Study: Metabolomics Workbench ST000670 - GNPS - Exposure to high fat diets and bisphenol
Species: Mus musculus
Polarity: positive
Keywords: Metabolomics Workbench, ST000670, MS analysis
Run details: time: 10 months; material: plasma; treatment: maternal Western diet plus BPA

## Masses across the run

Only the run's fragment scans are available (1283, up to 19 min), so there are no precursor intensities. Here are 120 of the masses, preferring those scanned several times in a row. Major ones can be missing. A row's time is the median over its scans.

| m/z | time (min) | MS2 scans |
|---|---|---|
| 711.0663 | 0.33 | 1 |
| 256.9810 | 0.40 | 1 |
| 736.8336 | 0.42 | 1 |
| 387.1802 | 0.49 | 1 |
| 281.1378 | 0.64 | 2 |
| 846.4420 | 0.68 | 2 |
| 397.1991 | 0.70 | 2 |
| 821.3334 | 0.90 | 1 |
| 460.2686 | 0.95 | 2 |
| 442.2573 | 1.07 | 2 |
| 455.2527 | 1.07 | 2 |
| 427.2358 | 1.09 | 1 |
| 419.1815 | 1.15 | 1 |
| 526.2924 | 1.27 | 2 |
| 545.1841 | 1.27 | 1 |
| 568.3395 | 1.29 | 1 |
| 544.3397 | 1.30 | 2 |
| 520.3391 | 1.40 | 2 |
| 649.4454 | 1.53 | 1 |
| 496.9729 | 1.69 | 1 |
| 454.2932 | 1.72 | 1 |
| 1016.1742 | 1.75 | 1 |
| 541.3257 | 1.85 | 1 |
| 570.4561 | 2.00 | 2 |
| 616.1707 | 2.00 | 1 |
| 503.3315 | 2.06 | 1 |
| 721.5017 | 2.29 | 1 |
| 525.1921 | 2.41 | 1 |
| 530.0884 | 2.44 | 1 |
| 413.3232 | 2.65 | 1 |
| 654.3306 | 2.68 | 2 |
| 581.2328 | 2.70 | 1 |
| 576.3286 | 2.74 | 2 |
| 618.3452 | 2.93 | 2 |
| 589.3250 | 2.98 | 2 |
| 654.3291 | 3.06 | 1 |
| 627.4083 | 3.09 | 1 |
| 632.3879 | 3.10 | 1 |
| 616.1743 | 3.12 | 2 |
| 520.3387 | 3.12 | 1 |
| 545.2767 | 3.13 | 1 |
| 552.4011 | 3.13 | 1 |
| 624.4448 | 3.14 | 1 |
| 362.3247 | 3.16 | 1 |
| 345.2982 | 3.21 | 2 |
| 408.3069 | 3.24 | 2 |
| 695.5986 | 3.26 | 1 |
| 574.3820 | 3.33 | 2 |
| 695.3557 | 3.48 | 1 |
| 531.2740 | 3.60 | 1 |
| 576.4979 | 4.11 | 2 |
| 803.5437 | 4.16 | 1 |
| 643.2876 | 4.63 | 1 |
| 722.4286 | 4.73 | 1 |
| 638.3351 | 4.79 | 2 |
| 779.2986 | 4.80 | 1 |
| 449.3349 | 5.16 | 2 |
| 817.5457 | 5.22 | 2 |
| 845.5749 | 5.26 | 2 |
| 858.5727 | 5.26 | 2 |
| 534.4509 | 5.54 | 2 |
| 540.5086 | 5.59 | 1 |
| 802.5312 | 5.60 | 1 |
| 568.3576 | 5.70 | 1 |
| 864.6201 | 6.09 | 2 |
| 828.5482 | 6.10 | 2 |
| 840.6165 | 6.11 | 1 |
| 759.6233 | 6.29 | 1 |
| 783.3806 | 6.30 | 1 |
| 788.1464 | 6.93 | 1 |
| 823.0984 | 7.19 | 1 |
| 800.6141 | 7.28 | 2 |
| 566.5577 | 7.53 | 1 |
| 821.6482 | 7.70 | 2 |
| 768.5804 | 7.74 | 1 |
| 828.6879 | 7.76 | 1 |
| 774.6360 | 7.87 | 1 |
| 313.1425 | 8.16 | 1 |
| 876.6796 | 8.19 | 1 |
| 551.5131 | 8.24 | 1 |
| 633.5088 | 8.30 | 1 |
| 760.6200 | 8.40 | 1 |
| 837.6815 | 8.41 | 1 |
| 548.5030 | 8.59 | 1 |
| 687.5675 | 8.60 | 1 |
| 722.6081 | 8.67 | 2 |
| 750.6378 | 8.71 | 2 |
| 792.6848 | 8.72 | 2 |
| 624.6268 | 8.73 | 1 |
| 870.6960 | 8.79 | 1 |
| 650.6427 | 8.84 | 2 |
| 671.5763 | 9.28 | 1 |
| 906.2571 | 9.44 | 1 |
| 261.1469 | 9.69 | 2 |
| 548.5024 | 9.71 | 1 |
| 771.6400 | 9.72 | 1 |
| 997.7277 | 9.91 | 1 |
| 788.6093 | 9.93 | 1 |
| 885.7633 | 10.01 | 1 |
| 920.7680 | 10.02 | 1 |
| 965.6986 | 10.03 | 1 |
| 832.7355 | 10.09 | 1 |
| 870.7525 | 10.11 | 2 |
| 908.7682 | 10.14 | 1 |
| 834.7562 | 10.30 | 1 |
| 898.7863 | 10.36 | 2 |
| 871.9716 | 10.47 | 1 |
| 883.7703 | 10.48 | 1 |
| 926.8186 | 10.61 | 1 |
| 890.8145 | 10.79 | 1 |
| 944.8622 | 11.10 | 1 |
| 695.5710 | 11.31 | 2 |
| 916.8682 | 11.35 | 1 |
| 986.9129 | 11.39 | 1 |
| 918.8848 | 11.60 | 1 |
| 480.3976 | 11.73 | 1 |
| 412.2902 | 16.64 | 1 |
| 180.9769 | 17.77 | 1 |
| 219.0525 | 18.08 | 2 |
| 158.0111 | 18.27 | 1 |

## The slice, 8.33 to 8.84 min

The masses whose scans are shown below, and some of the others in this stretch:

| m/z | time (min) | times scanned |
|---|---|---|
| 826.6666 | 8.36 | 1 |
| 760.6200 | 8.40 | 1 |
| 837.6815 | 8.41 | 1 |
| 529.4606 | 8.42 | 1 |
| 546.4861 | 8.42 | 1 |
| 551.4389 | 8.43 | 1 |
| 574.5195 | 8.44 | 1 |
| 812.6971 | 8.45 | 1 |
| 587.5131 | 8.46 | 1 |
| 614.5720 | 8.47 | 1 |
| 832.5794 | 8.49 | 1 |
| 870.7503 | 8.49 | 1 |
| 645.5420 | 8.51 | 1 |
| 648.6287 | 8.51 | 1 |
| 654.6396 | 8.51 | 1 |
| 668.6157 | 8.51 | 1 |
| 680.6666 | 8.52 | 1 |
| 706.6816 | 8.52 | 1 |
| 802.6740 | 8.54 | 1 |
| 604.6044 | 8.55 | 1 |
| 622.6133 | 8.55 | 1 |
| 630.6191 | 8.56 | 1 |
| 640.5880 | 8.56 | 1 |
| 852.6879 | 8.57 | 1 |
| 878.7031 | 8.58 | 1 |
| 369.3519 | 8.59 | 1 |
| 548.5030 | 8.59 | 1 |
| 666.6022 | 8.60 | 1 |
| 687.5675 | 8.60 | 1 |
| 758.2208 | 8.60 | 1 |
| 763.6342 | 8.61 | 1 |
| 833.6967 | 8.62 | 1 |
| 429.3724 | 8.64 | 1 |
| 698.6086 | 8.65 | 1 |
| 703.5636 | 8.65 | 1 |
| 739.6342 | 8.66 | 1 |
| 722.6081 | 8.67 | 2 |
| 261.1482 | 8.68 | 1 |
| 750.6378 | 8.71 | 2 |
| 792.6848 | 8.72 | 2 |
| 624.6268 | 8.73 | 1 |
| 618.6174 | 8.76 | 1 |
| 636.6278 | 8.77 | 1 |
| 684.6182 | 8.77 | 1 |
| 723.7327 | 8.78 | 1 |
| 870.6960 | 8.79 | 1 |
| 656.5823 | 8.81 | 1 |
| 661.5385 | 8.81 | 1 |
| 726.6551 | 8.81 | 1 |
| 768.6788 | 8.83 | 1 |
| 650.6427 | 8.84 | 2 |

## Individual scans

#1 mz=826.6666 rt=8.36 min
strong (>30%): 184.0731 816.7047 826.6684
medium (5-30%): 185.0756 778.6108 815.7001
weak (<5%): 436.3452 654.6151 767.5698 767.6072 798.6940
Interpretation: Lipid: PC O-40:3 (C48H92NO7P, [M+H]+).
Peak formulas, by exact mass: m/z 184.0731 C5H15NO4P+ | m/z 778.6108 C46H85NO6P+ | m/z 826.6684 precursor

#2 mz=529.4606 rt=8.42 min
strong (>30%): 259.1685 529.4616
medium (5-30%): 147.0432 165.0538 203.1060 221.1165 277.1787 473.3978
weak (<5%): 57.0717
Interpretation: Tentatively CCCCCCCCCCCCCCCCCCOC(=O)C=Cc1cc(C(C)(C)C)c(O)c(C(C)(C)C)c1 or a related isomer (C35H60O3, [M+H]+). Class: Fatty Acyls.
Peak formulas, by exact mass: m/z 147.0432 C9H7O2+ | m/z 165.0538 C9H9O3+ | m/z 203.1060 C13H15O2+ | m/z 221.1165 C13H17O3+ | m/z 259.1685 C17H23O2+ | m/z 277.1787 C17H25O3+ | m/z 473.3978 C31H53O3+ loss of C4H8 | m/z 529.4616 precursor

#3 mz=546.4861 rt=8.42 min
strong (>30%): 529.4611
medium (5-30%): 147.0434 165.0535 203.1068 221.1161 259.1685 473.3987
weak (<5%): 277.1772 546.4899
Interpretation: Elutes with scan 2, and the two masses fit one molecule, C35H60O3, as [M+H]+ there and [M+NH4]+ here. The ion is then C35H64NO3+.
Peak formulas, by exact mass: m/z 147.0434 C9H7O2+ | m/z 165.0535 C9H9O3+ | m/z 203.1068 C13H15O2+ | m/z 221.1161 C13H17O3+ | m/z 259.1685 C17H23O2+ | m/z 277.1772 C17H25O3+ | m/z 473.3987 C31H53O3+ loss of C4H11N | m/z 529.4611 C35H61O3+ loss of NH3 | m/z 546.4899 precursor

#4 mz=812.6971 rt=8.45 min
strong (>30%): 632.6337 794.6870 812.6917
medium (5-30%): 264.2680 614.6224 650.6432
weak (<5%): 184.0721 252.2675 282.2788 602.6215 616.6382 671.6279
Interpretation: C48H94NO8+; most likely C48H93NO8 as [M+H]+. No structure assigned. Class: Sphingolipids.
Peak formulas, by exact mass: m/z 264.2680 C18H34N+ | m/z 614.6224 C42H80NO+ | m/z 632.6337 C42H82NO2+ | m/z 650.6432 C42H84NO3+ | m/z 794.6870 C48H92NO7+ loss of H2O | m/z 812.6917 precursor

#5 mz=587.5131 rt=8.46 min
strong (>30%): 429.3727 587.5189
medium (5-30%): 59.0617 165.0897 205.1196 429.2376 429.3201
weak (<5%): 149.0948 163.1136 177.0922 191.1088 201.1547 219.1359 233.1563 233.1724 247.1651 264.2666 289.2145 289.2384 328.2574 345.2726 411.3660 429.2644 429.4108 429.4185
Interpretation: Composition C37H67N2O3+; not identified further. Another ion of the same compound would help confirm this.
Peak formulas, by exact mass: m/z 165.0897 C10H13O2+ | m/z 429.3727 C29H49O2+ | m/z 587.5189 precursor

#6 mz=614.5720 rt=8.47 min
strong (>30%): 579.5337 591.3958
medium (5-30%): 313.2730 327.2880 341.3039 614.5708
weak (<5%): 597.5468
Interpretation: Best ion formula, uncertain: C37H76NO5+.
Peak formulas, by exact mass: m/z 313.2730 C19H37O3+ | m/z 327.2880 C20H39O3+ | m/z 341.3039 C21H41O3+ | m/z 579.5337 C37H71O4+ loss of H2O + NH3 | m/z 614.5708 precursor

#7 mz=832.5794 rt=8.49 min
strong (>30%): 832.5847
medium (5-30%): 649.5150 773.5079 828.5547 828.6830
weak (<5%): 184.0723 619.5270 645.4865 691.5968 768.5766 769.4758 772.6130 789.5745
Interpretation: Best ion formula, uncertain: C46H84NNaO8P+. This scan alone may not settle the call.

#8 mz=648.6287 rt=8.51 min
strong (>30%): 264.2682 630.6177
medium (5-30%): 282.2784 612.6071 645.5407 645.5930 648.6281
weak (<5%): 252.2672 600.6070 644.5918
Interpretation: [M+H]+ of Cer 18:1;O2/24:1, C42H81NO3 (rule-based lipid annotation).
Peak formulas, by exact mass: m/z 264.2682 C18H34N+ | m/z 282.2784 C18H36NO+ | m/z 612.6071 C42H78NO+ loss of 2 H2O | m/z 630.6177 C42H80NO2+ loss of H2O | m/z 648.6281 precursor

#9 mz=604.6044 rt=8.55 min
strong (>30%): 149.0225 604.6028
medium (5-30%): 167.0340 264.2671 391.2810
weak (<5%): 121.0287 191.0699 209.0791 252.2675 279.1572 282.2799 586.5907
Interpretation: Best ion formula, uncertain: C40H78NO2+. Much of the strong signal is not assigned to this ion.

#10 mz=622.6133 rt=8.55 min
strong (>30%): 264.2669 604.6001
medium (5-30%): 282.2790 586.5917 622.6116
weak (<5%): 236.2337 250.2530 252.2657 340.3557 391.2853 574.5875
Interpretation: ceramide; Cer 18:1;O2/22:0; C40H79NO3; [M+H]+. Double-bond positions are not determined.
Peak formulas, by exact mass: m/z 264.2669 C18H34N+ | m/z 282.2790 C18H36NO+ | m/z 586.5917 C40H76NO+ loss of 2 H2O | m/z 604.6001 C40H78NO2+ loss of H2O | m/z 622.6116 precursor

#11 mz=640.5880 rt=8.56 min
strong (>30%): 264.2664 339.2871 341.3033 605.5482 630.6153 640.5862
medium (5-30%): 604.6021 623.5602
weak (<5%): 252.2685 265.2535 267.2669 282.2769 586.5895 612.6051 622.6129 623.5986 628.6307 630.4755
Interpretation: Composition C39H78NO5+; not identified further.
Peak formulas, by exact mass: m/z 264.2664 C18H34N+ | m/z 282.2769 C18H36NO+ | m/z 339.2871 C21H39O3+ | m/z 341.3033 C21H41O3+ | m/z 605.5482 C39H73O4+ loss of H2O + NH3 | m/z 623.5602 C39H75O5+ loss of NH3 | m/z 640.5862 precursor

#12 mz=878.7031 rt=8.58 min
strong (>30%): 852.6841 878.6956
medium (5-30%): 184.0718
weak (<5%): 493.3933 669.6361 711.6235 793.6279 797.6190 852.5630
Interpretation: Probably PC O-44:5, C52H96NO7P, as [M+H]+.
Peak formulas, by exact mass: m/z 184.0718 C5H15NO4P+ | m/z 852.6841 C50H95NO7P+ loss of C2H2 | m/z 878.6956 precursor

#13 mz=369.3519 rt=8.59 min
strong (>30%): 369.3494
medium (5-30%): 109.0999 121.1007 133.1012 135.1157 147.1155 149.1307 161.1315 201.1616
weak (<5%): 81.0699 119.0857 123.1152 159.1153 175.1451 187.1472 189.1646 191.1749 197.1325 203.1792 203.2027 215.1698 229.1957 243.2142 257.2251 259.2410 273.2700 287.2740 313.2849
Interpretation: Composition C27H45+; not identified further. Class: Steroids and steroid derivatives. May be an in-source fragment.
Peak formulas, by exact mass: m/z 81.0699 C6H9+ | m/z 109.0999 C8H13+ | m/z 119.0857 C9H11+ | m/z 121.1007 C9H13+ | m/z 133.1012 C10H13+ | m/z 135.1157 C10H15+ | m/z 147.1155 C11H15+ | m/z 159.1153 C12H15+ | m/z 161.1315 C12H17+ | m/z 187.1472 C14H19+ | m/z 201.1616 C15H21+ | m/z 203.1792 C15H23+ | m/z 229.1957 C17H25+ | m/z 257.2251 C19H29+ | m/z 259.2410 C19H31+ | m/z 287.2740 C21H35+ loss of C6H10 | m/z 369.3494 precursor

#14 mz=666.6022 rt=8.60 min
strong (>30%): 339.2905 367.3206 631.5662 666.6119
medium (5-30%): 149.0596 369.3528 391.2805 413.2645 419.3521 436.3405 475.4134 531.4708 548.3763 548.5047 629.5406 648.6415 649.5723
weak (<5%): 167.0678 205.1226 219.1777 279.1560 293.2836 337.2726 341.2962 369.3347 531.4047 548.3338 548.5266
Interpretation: Formula only (level 4): ion C41H80NO5+; adduct uncertain.
Peak formulas, by exact mass: m/z 149.0596 C9H9O2+ | m/z 279.1560 C16H23O4+ | m/z 337.2726 C21H37O3+ | m/z 367.3206 C23H43O3+ | m/z 548.5047 C35H66NO3+ | m/z 631.5662 C41H75O4+ loss of H2O + NH3 | m/z 649.5723 C41H77O5+ loss of NH3

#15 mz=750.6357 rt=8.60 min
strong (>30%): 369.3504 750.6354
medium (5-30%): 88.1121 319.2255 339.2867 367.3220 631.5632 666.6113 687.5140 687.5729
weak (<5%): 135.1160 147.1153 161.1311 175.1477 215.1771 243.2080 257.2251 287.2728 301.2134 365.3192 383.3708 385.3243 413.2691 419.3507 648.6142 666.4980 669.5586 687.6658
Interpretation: By mass alone: 88.1121 C5H14N+. Tentative formulas, best first: C49H84NO4+, score 0.45. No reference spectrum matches.

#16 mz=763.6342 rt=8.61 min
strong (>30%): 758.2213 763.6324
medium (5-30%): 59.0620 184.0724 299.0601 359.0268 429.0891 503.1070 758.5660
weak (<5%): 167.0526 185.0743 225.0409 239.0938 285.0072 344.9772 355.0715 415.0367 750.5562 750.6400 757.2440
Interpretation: Reads as siloxane background ion.

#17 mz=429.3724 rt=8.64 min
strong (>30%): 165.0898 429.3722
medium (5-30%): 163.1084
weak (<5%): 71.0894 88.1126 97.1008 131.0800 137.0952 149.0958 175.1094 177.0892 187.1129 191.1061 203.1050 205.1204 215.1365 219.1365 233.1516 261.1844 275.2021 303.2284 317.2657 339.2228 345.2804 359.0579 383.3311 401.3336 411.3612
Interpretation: Composition C29H49O2+; not identified further.
Peak formulas, by exact mass: m/z 137.0952 C9H13O+ | m/z 149.0958 C10H13O+ | m/z 165.0898 C10H13O2+ | m/z 177.0892 C11H13O2+ | m/z 191.1061 C12H15O2+ | m/z 205.1204 C13H17O2+ | m/z 219.1365 C14H19O2+ | m/z 233.1516 C15H21O2+ | m/z 383.3311 C27H43O+ loss of C2H6O | m/z 411.3612 C29H47O+ loss of H2O | m/z 429.3722 precursor

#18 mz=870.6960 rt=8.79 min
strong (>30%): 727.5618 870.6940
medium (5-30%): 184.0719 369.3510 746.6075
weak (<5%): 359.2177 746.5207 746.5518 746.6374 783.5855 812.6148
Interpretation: A weak lead: PC 42:2, C50H97NO8P, [M]+.
Peak formulas, by exact mass: m/z 184.0719 C5H15NO4P+ | m/z 369.3510 C27H45+ | m/z 727.5618 C42H80O7P+ | m/z 746.6075 C42H85NO7P+ | m/z 870.6940 precursor

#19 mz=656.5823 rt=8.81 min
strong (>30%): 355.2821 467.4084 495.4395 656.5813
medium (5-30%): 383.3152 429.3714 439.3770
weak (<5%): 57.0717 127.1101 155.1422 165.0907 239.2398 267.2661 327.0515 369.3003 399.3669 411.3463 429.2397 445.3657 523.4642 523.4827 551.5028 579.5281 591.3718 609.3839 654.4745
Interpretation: Lipid: TG 36:0 (C39H74O6, [M+NH4]+).
Peak formulas, by exact mass: m/z 155.1422 C10H19O+ | m/z 355.2821 C21H39O4+ | m/z 383.3152 C23H43O4+ | m/z 411.3463 C25H47O4+ | m/z 439.3770 C27H51O4+ | m/z 467.4084 C29H55O4+ | m/z 495.4395 C31H59O4+ | m/z 551.5028 C35H67O4+ | m/z 656.5813 precursor

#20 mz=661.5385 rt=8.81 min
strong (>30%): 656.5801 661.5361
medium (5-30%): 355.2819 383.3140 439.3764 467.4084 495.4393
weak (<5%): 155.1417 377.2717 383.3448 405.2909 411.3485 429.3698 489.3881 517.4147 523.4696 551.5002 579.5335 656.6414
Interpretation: Elutes with scan 19, and together they fit one molecule, C39H74O6, as [M+NH4]+ there and [M+Na]+ here. The ion is then C39H74NaO6+.
Peak formulas, by exact mass: m/z 429.3698 C27H50NaO2+ | m/z 661.5361 precursor

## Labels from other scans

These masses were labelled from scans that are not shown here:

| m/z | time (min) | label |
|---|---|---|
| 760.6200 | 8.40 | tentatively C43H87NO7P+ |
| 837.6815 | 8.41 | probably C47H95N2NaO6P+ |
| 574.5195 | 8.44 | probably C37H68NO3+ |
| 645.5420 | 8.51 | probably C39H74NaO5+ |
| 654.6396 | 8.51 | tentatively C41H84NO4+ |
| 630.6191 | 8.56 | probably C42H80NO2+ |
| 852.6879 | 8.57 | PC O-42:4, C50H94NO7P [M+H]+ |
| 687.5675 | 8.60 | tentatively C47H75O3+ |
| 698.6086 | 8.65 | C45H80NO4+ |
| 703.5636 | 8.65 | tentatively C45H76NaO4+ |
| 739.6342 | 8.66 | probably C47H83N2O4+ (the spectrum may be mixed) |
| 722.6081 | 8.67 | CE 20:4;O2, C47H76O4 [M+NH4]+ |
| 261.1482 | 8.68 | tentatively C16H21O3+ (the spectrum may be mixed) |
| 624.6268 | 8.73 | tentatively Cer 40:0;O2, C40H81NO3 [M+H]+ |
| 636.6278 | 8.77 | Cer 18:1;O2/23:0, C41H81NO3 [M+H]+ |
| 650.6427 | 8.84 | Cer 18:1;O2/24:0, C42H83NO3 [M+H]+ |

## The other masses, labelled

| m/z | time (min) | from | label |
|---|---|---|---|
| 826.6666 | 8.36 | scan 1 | PC O-40:3, C48H92NO7P [M+H]+ |
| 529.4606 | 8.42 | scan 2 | tentatively CCCCCCCCCCCCCCCCCCOC(=O)C=Cc1cc(C(C)(C)C)c(O)c(C(C)(C)C)c1 or an isomer, C35H60O3 [M+H]+, usually a lab contaminant |
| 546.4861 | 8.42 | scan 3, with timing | probably [M+NH4]+ of the molecule that gives 529.4606 (C35H60O3), usually a lab contaminant |
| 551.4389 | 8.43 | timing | probably [M+Na]+ of the molecule that gives 529.4606 (C35H60O3), usually a lab contaminant |
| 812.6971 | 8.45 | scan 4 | probably C48H93NO8 [M+H]+ |
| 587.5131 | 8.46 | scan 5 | probably C37H67N2O3+ |
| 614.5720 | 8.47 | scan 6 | tentatively C37H76NO5+ |
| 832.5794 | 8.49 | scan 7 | tentatively C46H84NNaO8P+ |
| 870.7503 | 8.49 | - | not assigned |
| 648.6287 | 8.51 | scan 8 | Cer 18:1;O2/24:1, C42H81NO3 [M+H]+ |
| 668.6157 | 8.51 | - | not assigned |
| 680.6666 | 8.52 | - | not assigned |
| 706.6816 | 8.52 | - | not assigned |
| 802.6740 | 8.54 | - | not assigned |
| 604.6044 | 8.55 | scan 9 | tentatively C40H78NO2+ (the spectrum may be mixed) |
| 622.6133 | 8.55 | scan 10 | Cer 18:1;O2/22:0, C40H79NO3 [M+H]+ |
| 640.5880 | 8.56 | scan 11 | C39H78NO5+ |
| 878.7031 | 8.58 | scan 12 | likely PC O-44:5, C52H96NO7P [M+H]+ |
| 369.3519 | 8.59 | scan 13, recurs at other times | C27H45+ (perhaps background, or a peak's tail) |
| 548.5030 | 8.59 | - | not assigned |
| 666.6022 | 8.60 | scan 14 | C41H80NO5+ |
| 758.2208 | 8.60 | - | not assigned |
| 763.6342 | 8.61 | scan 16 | probably a siloxane background ion |
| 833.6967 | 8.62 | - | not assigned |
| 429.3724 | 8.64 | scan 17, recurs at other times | C29H49O2+ (perhaps background, or a peak's tail) |
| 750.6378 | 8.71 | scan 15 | not assigned |
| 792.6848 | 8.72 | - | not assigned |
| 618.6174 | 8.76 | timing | probably [M+H-H2O]+ of the molecule that gives 636.6278 (Cer 18:1;O2/23:0) |
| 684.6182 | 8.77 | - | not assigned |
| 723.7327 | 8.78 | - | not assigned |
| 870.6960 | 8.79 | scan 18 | tentatively PC 42:2, C50H97NO8P [M]+ |
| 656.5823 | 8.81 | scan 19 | TG 36:0, C39H74O6 [M+NH4]+ |
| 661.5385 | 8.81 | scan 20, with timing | probably [M+Na]+ of the molecule that gives 656.5823 (TG 36:0) |
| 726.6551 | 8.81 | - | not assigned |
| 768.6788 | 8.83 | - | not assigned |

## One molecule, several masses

- At 8.42 min, 3 masses probably come from one molecule, tentatively CCCCCCCCCCCCCCCCCCOC(=O)C=Cc1cc(C(C)(C)C)c(O)c(C(C)(C)C)c1 or an isomer (C35H60O3), usually a lab contaminant: 529.4606 [M+H]+, 551.4389 [M+Na]+ and 546.4861 [M+NH4]+.
- At 8.77 min, 2 masses probably come from one molecule, Cer 18:1;O2/23:0 (C41H81NO3): 636.6278 [M+H]+ and 618.6174 [M+H-H2O]+.
- At 8.81 min, 2 masses probably come from one molecule, TG 36:0 (C39H74O6): 656.5823 [M+NH4]+ and 661.5385 [M+Na]+.